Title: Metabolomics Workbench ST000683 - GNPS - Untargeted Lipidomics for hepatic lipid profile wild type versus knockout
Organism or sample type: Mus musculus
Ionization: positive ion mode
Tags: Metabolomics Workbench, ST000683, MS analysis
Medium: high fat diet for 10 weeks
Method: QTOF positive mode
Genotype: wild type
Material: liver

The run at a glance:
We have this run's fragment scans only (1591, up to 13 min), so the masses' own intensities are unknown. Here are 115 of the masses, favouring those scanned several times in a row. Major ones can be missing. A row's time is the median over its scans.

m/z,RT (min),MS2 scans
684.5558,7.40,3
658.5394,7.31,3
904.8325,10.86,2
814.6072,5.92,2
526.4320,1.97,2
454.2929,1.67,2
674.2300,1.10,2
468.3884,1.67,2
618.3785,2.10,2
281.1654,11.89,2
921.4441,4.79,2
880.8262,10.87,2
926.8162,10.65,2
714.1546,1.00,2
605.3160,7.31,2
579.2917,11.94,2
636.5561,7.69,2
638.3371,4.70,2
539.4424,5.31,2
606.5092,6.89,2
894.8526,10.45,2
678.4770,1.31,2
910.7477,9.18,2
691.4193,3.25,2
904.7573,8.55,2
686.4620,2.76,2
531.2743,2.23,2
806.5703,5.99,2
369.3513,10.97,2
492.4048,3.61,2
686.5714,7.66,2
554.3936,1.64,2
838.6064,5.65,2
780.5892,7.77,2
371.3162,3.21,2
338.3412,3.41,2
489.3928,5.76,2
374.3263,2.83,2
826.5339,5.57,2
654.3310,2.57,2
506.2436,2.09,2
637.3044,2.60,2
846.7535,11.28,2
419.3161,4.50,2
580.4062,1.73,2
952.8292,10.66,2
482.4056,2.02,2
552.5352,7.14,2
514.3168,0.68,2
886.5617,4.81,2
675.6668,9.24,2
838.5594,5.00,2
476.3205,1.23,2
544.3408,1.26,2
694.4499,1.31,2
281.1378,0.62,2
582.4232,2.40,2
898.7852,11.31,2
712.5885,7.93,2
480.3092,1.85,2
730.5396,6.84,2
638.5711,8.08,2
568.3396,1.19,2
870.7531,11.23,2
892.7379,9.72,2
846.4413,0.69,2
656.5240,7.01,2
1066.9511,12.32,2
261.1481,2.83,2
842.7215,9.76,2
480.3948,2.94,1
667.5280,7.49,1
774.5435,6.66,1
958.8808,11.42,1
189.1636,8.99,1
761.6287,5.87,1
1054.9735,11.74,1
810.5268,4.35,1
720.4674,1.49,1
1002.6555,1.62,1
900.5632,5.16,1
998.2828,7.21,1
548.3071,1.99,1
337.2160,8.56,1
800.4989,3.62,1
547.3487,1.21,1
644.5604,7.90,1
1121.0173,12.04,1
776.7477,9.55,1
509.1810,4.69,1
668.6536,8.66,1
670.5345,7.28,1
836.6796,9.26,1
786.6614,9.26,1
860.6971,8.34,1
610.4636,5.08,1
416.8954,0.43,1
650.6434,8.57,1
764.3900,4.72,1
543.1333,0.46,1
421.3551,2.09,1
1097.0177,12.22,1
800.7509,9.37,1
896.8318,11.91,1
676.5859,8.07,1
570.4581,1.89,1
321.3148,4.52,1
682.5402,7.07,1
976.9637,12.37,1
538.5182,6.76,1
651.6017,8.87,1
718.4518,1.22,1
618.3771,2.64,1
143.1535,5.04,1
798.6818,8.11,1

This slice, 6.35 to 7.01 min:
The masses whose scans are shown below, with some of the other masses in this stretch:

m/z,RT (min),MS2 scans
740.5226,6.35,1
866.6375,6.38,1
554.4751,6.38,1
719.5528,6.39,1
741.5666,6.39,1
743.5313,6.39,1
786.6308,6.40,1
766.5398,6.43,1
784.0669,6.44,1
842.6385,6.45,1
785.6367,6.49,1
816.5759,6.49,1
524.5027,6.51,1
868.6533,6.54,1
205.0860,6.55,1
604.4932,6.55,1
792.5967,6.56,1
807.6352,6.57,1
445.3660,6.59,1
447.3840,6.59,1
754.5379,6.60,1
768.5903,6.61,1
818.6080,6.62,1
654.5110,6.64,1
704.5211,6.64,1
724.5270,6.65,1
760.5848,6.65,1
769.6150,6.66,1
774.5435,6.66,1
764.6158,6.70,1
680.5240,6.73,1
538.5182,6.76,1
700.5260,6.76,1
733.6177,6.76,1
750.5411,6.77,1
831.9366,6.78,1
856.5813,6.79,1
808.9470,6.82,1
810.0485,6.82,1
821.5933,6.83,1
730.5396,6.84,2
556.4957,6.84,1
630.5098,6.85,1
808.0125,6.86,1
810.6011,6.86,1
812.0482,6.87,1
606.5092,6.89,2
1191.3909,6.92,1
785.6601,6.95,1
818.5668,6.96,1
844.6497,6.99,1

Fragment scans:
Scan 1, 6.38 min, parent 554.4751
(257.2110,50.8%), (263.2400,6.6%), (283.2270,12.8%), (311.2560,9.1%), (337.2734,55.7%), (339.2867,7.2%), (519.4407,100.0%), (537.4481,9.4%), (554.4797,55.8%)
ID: Level 3: DG 12:0_18:2 | C33H60O5 | [M+NH4]+. Chain lengths come from the fragments; sn-positions and double-bond positions are open.
Assigned peaks:
  257.2110: C15H29O3+
  283.2270: C17H31O3+
  337.2734: C21H37O3+
  519.4407: C33H59O4+ (H2O + NH3 lost)
  537.4481: C33H61O5+ (NH3 lost)
  554.4797: C33H64NO5+ precursor

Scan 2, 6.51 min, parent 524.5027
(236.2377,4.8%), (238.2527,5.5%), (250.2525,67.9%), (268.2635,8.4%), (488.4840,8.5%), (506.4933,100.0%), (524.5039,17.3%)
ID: Tentatively the lipid Cer 33:1;O2 (C33H65NO3, [M+H]+). Estimated probability 0.52.
Assigned peaks:
  236.2377: C16H30N+
  238.2527: C16H32N+
  250.2525: C17H32N+
  268.2635: C17H34NO+
  488.4840: C33H62NO+ (2 H2O lost)
  506.4933: C33H64NO2+ (H2O lost)
  524.5039: C33H66NO3+ precursor

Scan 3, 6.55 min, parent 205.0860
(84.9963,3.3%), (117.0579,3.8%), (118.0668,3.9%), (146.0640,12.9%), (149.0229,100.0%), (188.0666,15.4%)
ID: Tentatively Monobutyl phthalate, CCCCOC(=O)c1ccccc1C(=O)O or a related isomer (C12H14O4, [M+H-H2O]+). Estimated probability 0.62.
Assigned peaks:
  149.0229: C8H5O3+ (C4H8 lost)
Structure candidates for C12H14O4 [M+H-H2O]+, most likely first:
  Monobutyl phthalate, CCCCOC(=O)c1ccccc1C(=O)O (35%)
  none of these (65%)

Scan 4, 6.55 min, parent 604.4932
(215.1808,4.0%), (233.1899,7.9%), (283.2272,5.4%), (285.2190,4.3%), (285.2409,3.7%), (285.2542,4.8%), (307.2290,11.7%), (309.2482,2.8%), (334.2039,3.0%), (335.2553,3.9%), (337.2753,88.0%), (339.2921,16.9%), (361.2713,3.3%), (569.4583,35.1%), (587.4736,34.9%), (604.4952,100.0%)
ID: The fragments point to diacylglycerol: DG 16:3_18:2, C37H62O5, [M+NH4]+.
Assigned peaks:
  233.1899: C16H25O+
  283.2272: C17H31O3+
  285.2409: C17H33O3+
  307.2290: C22H29N+•
  337.2753: C21H37O3+
  339.2921: C24H37N+•
  569.4583: C37H61O4+ (H2O + NH3 lost)
  604.4952: C37H66NO5+ precursor

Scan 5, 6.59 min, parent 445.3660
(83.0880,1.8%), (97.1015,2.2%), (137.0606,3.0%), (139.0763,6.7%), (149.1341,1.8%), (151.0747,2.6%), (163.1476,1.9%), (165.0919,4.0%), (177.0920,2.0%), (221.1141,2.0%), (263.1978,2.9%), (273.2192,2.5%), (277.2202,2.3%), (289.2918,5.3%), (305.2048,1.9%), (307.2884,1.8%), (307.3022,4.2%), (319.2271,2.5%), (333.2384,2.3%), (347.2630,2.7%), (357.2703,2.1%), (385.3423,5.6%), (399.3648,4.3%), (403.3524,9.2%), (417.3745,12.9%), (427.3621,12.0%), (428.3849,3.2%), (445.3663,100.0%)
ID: The ion is C29H49O3+. This scan alone may not settle the call.

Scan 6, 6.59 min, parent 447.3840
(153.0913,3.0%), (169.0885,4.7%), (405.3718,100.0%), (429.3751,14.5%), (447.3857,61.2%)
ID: Likely formula C29H50O3 ([M+H]+, ion C29H51O3+). Estimated probability 0.83.
Assigned peaks:
  405.3718: C27H49O2+ (C2H2O lost)
  429.3751: C29H49O2+ (H2O lost)
  447.3857: C29H51O3+ precursor
Structure candidates for C29H50O3 [M+H]+, most likely first:
  CC1=C(C)C(=O)C2(CCC(C)CCCC(C)CCCC(C)CCCC(C)C)OC2(C)C1=O (10%)
  CC1=C(C)C(C)(O)C(=O)C2=C1OC(C)(CCCC(C)CCCC(C)CCCC(C)C)CC2 (5%)
  Tocopherylquinone, CC1=C(C)C(=O)C(CCC(C)(O)CCCC(C)CCCC(C)CCCC(C)C)=C(C)C1=O (5%)
  CC1=C(C)C2(O)OC(C)(CCCC(C)CCCC(C)CCCC(C)C)CCC2=C(C)C1=O (4%)
  none of these (76%)

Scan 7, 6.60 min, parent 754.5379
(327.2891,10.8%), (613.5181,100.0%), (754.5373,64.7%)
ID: The ion is C42H77NO8P+. Estimated probability 1.00. Class: Glycerophospholipids.
Assigned peaks:
  327.2891: C20H39O3+
  613.5181: C40H69O4+ (C2H8NO4P lost)
  754.5373: C42H77NO8P+ precursor

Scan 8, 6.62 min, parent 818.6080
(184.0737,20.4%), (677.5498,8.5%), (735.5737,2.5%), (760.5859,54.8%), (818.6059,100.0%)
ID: Best ion formula, uncertain: C48H85NO7P+.

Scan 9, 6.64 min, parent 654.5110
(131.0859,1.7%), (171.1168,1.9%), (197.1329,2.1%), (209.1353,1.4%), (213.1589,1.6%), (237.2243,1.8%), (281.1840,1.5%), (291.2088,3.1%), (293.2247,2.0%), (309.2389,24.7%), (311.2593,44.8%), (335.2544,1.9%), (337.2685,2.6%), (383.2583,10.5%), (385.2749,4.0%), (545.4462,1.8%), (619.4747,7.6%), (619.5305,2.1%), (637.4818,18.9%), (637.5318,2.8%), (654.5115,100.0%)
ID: Best ion formula, uncertain: C41H68NO5+.
Assigned peaks:
  171.1168: C13H15+
  197.1329: C15H17+
  293.2247: C22H29+
  311.2593: C19H35O3+
  383.2583: C25H35O3+
  385.2749: C25H37O3+
  619.4747: C41H63O4+ (H2O + NH3 lost)
  637.4818: C41H65O5+ (NH3 lost)
  654.5115: C41H68NO5+ precursor

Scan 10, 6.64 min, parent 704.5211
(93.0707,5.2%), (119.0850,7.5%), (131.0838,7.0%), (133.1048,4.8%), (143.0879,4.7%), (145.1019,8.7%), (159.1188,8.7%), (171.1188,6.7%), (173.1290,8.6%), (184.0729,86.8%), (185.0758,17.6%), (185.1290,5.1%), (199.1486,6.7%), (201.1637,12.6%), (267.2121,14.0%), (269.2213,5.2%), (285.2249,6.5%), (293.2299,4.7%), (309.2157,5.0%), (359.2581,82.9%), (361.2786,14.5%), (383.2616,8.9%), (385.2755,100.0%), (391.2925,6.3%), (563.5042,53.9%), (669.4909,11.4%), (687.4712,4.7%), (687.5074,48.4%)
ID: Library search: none. No formula scored well. Losses from the precursor: C2H8NO4P to 563.5042. Fragments with one fitting formula: 145.1019 C11H13+, 119.0850 C9H11+, 93.0707 C7H9+.

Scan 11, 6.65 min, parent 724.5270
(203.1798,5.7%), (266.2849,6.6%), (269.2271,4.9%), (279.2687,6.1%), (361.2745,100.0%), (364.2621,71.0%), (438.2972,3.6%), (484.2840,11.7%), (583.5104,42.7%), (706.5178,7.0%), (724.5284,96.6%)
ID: Tentatively the lipid PE O-36:5 (C41H74NO7P, [M+H]+). Estimated probability 0.59.
Assigned peaks:
  203.1798: C15H23+
  266.2849: C18H36N+
  269.2271: C20H29+
  279.2687: C19H35O+
  361.2745: C23H37O3+
  484.2840: C25H43NO6P+
  583.5104: C39H67O3+ (C2H8NO4P lost)
  706.5178: C41H73NO6P+ (H2O lost)
  724.5284: C41H75NO7P+ precursor

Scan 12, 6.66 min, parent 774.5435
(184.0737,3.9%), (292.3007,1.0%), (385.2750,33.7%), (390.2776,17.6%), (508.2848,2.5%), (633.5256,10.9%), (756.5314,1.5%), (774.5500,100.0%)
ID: Precursor ion composition C45H77NO7P+; no structure assigned.
Assigned peaks:
  184.0737: C5H15NO4P+
  385.2750: C25H37O3+
  508.2848: C27H43NO6P+
  633.5256: C43H69O3+ (C2H8NO4P lost)
  756.5314: C45H75NO6P+ (H2O lost)
  774.5500: C45H77NO7P+ precursor

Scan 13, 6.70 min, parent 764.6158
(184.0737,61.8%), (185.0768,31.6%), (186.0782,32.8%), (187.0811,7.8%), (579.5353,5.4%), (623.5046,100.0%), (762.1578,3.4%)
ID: Tentatively the lipid PC O-34:0;O (C42H86NO8P, [M+H]+). Estimated probability 0.59.
Assigned peaks:
  184.0737: C5H15NO4P+
  579.5353: C37H71O4+
  623.5046: C34H72O7P+ (C8H15NO lost)

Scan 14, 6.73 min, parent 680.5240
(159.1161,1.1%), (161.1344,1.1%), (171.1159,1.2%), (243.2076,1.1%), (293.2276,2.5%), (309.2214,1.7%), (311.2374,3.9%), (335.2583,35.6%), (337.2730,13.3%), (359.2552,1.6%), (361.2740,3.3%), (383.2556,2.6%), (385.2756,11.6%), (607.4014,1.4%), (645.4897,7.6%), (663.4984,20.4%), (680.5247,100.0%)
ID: [M+NH4]+ of DG 18:3_22:6, C43H66O5 (rule-based lipid annotation). Chain lengths come from the fragments; sn-positions and double-bond positions are open.
Assigned peaks:
  293.2276: C22H29+
  309.2214: C22H29O+
  311.2374: C22H31O+
  335.2583: C21H35O3+
  337.2730: C21H37O3+
  361.2740: C23H37O3+
  385.2756: C25H37O3+
  645.4897: C43H65O4+ (H2O + NH3 lost)
  663.4984: C43H67O5+ (NH3 lost)
  680.5247: C43H70NO5+ precursor

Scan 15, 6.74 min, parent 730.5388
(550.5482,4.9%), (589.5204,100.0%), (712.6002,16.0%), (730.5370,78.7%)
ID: Lipid: PE 35:2 (C40H76NO8P, [M+H]+). Sum composition; the individual chains are not resolved.
Assigned peaks:
  589.5204: C38H69O4+ (C2H8NO4P lost)
  730.5370: C40H77NO8P+ precursor

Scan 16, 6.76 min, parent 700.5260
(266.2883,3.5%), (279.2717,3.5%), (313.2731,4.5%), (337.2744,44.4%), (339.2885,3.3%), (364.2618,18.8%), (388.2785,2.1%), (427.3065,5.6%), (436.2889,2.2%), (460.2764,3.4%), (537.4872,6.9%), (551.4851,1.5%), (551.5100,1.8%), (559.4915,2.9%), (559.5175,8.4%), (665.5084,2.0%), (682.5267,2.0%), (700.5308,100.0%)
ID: The ion is C39H75NO7P+. Estimated probability 1.00.
Assigned peaks:
  313.2731: C19H37O3+
  337.2744: C21H37O3+
  339.2885: C21H39O3+
  537.4872: C34H65O4+ (C5H10NO3P lost)
  700.5308: C39H75NO7P+ precursor

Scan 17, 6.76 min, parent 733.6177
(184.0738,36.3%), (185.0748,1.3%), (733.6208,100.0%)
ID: Fragments are those of a sphingomyelin. Mass fits SM 36:0;O2, C41H85N2O6P, as [M+H]+.
Assigned peaks:
  184.0738: C5H15NO4P+
  733.6208: C41H86N2O6P+ precursor

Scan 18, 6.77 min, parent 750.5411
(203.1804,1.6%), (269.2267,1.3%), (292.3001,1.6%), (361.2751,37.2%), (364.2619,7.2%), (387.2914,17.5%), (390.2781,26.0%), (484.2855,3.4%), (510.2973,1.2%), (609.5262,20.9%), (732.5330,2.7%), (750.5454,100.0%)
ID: Likely formula C43H76NO7P ([M+H]+, ion C43H77NO7P+). Estimated probability 0.99.
Assigned peaks:
  203.1804: C15H23+
  292.3001: C20H38N+
  361.2751: C23H37O3+
  609.5262: C41H69O3+ (C2H8NO4P lost)
  732.5330: C43H75NO6P+ (H2O lost)
  750.5454: C43H77NO7P+ precursor

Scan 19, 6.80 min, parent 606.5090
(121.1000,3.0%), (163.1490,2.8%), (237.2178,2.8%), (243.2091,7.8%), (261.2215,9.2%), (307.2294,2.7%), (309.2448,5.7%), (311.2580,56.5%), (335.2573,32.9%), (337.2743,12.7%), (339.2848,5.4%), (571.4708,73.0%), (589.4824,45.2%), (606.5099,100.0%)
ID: diacylglycerol; DG 16:1_18:3; C37H64O5; [M+NH4]+. Double-bond positions are not determined.
Assigned peaks:
  261.2215: C18H29O+
  311.2580: C19H35O3+
  335.2573: C21H35O3+
  337.2743: C21H37O3+
  571.4708: C37H63O4+ (H2O + NH3 lost)
  589.4824: C37H65O5+ (NH3 lost)
  606.5099: C37H68NO5+ precursor

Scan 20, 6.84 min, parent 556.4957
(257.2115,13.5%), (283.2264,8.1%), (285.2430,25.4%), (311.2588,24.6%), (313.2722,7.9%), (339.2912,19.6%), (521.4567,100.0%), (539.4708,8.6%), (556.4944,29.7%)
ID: Lipid: DG 30:1 (C33H62O5, [M+NH4]+). Sum composition; the individual chains are not resolved.
Assigned peaks:
  257.2115: C15H29O3+
  283.2264: C17H31O3+
  285.2430: C17H33O3+
  311.2588: C19H35O3+
  313.2722: C19H37O3+
  339.2912: C21H39O3+
  521.4567: C33H61O4+ (H2O + NH3 lost)
  556.4944: C33H66NO5+ precursor

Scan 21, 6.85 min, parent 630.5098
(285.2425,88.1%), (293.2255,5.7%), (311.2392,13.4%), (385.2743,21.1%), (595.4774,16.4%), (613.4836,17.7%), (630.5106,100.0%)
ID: diacylglycerol; DG 14:0_22:6; C39H64O5; [M+NH4]+. Double-bond positions are not determined.
Assigned peaks:
  285.2425: C17H33O3+
  293.2255: C22H29+
  385.2743: C25H37O3+
  613.4836: C39H65O5+ (NH3 lost)
  630.5106: C39H68NO5+ precursor

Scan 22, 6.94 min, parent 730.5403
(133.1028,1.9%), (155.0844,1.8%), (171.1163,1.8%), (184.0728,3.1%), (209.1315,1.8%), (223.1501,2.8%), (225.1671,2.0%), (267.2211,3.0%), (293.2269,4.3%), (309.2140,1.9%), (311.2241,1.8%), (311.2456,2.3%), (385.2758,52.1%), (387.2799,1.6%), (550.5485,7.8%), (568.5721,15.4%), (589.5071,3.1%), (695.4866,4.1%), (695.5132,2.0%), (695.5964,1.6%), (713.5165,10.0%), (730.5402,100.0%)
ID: Best ion formula, uncertain: C47H72NO5+. Estimated probability 0.76.
Assigned peaks:
  293.2269: C22H29+
  713.5165: C47H69O5+ (NH3 lost)
  730.5402: C47H72NO5+ precursor

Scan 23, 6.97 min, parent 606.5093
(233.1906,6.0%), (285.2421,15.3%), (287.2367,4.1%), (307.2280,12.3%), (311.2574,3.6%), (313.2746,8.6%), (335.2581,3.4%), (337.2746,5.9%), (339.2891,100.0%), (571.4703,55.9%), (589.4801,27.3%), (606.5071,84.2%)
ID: Lipid: DG 16:3_18:1 (C37H64O5, [M+NH4]+).
Assigned peaks:
  233.1906: C16H25O+
  285.2421: C17H33O3+
  287.2367: C20H31O+
  307.2280: C19H31O3+
  313.2746: C19H37O3+
  337.2746: C21H37O3+
  339.2891: C21H39O3+
  571.4703: C37H63O4+ (H2O + NH3 lost)
  589.4801: C37H65O5+ (NH3 lost)
  606.5071: C37H68NO5+ precursor

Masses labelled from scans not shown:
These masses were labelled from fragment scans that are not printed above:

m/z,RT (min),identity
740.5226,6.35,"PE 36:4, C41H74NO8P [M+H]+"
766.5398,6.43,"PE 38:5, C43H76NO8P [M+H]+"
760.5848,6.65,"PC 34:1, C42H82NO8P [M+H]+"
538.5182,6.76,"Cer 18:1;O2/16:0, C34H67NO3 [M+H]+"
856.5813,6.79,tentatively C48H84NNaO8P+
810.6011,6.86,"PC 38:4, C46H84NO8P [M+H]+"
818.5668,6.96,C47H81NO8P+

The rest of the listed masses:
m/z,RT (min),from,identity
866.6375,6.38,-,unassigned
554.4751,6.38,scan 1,"DG 12:0_18:2, C33H60O5 [M+NH4]+"
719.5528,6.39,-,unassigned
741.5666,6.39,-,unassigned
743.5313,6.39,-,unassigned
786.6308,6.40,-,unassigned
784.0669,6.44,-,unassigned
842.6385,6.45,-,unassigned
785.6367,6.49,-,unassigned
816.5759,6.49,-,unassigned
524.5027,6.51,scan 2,"tentatively Cer 33:1;O2, C33H65NO3 [M+H]+"
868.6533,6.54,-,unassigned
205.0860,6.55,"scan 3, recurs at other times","tentatively Monobutyl phthalate or an isomer, C12H14O4 [M+H-H2O]+, usually a lab contaminant (perhaps background, or a peak's tail)"
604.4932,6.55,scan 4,"DG 16:3_18:2, C37H62O5 [M+NH4]+"
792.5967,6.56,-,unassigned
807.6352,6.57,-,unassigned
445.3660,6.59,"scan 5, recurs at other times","probably C29H49O3+ (perhaps background, or a peak's tail)"
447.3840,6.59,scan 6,probably C29H50O3 [M+H]+
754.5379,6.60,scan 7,C42H77NO8P+
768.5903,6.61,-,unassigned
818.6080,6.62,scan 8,tentatively C48H85NO7P+
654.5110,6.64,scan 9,tentatively C41H68NO5+
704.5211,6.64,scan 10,unassigned
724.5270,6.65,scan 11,"tentatively PE O-36:5, C41H74NO7P [M+H]+"
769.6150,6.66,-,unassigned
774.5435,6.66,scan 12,C45H77NO7P+
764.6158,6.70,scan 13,"tentatively PC O-34:0;O, C42H86NO8P [M+H]+"
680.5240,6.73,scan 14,"DG 18:3_22:6, C43H66O5 [M+NH4]+"
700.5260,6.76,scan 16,C39H75NO7P+
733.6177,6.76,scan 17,"SM 36:0;O2, C41H85N2O6P [M+H]+"
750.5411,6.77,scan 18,probably C43H76NO7P [M+H]+
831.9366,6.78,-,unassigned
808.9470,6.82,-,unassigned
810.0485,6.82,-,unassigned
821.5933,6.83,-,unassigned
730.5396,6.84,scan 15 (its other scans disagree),"PE 35:2, C40H76NO8P [M+H]+"
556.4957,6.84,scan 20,"DG 30:1, C33H62O5 [M+NH4]+"
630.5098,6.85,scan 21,"DG 14:0_22:6, C39H64O5 [M+NH4]+"
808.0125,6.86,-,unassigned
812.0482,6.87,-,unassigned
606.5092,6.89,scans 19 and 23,"DG 16:1_18:3, C37H64O5 [M+NH4]+"
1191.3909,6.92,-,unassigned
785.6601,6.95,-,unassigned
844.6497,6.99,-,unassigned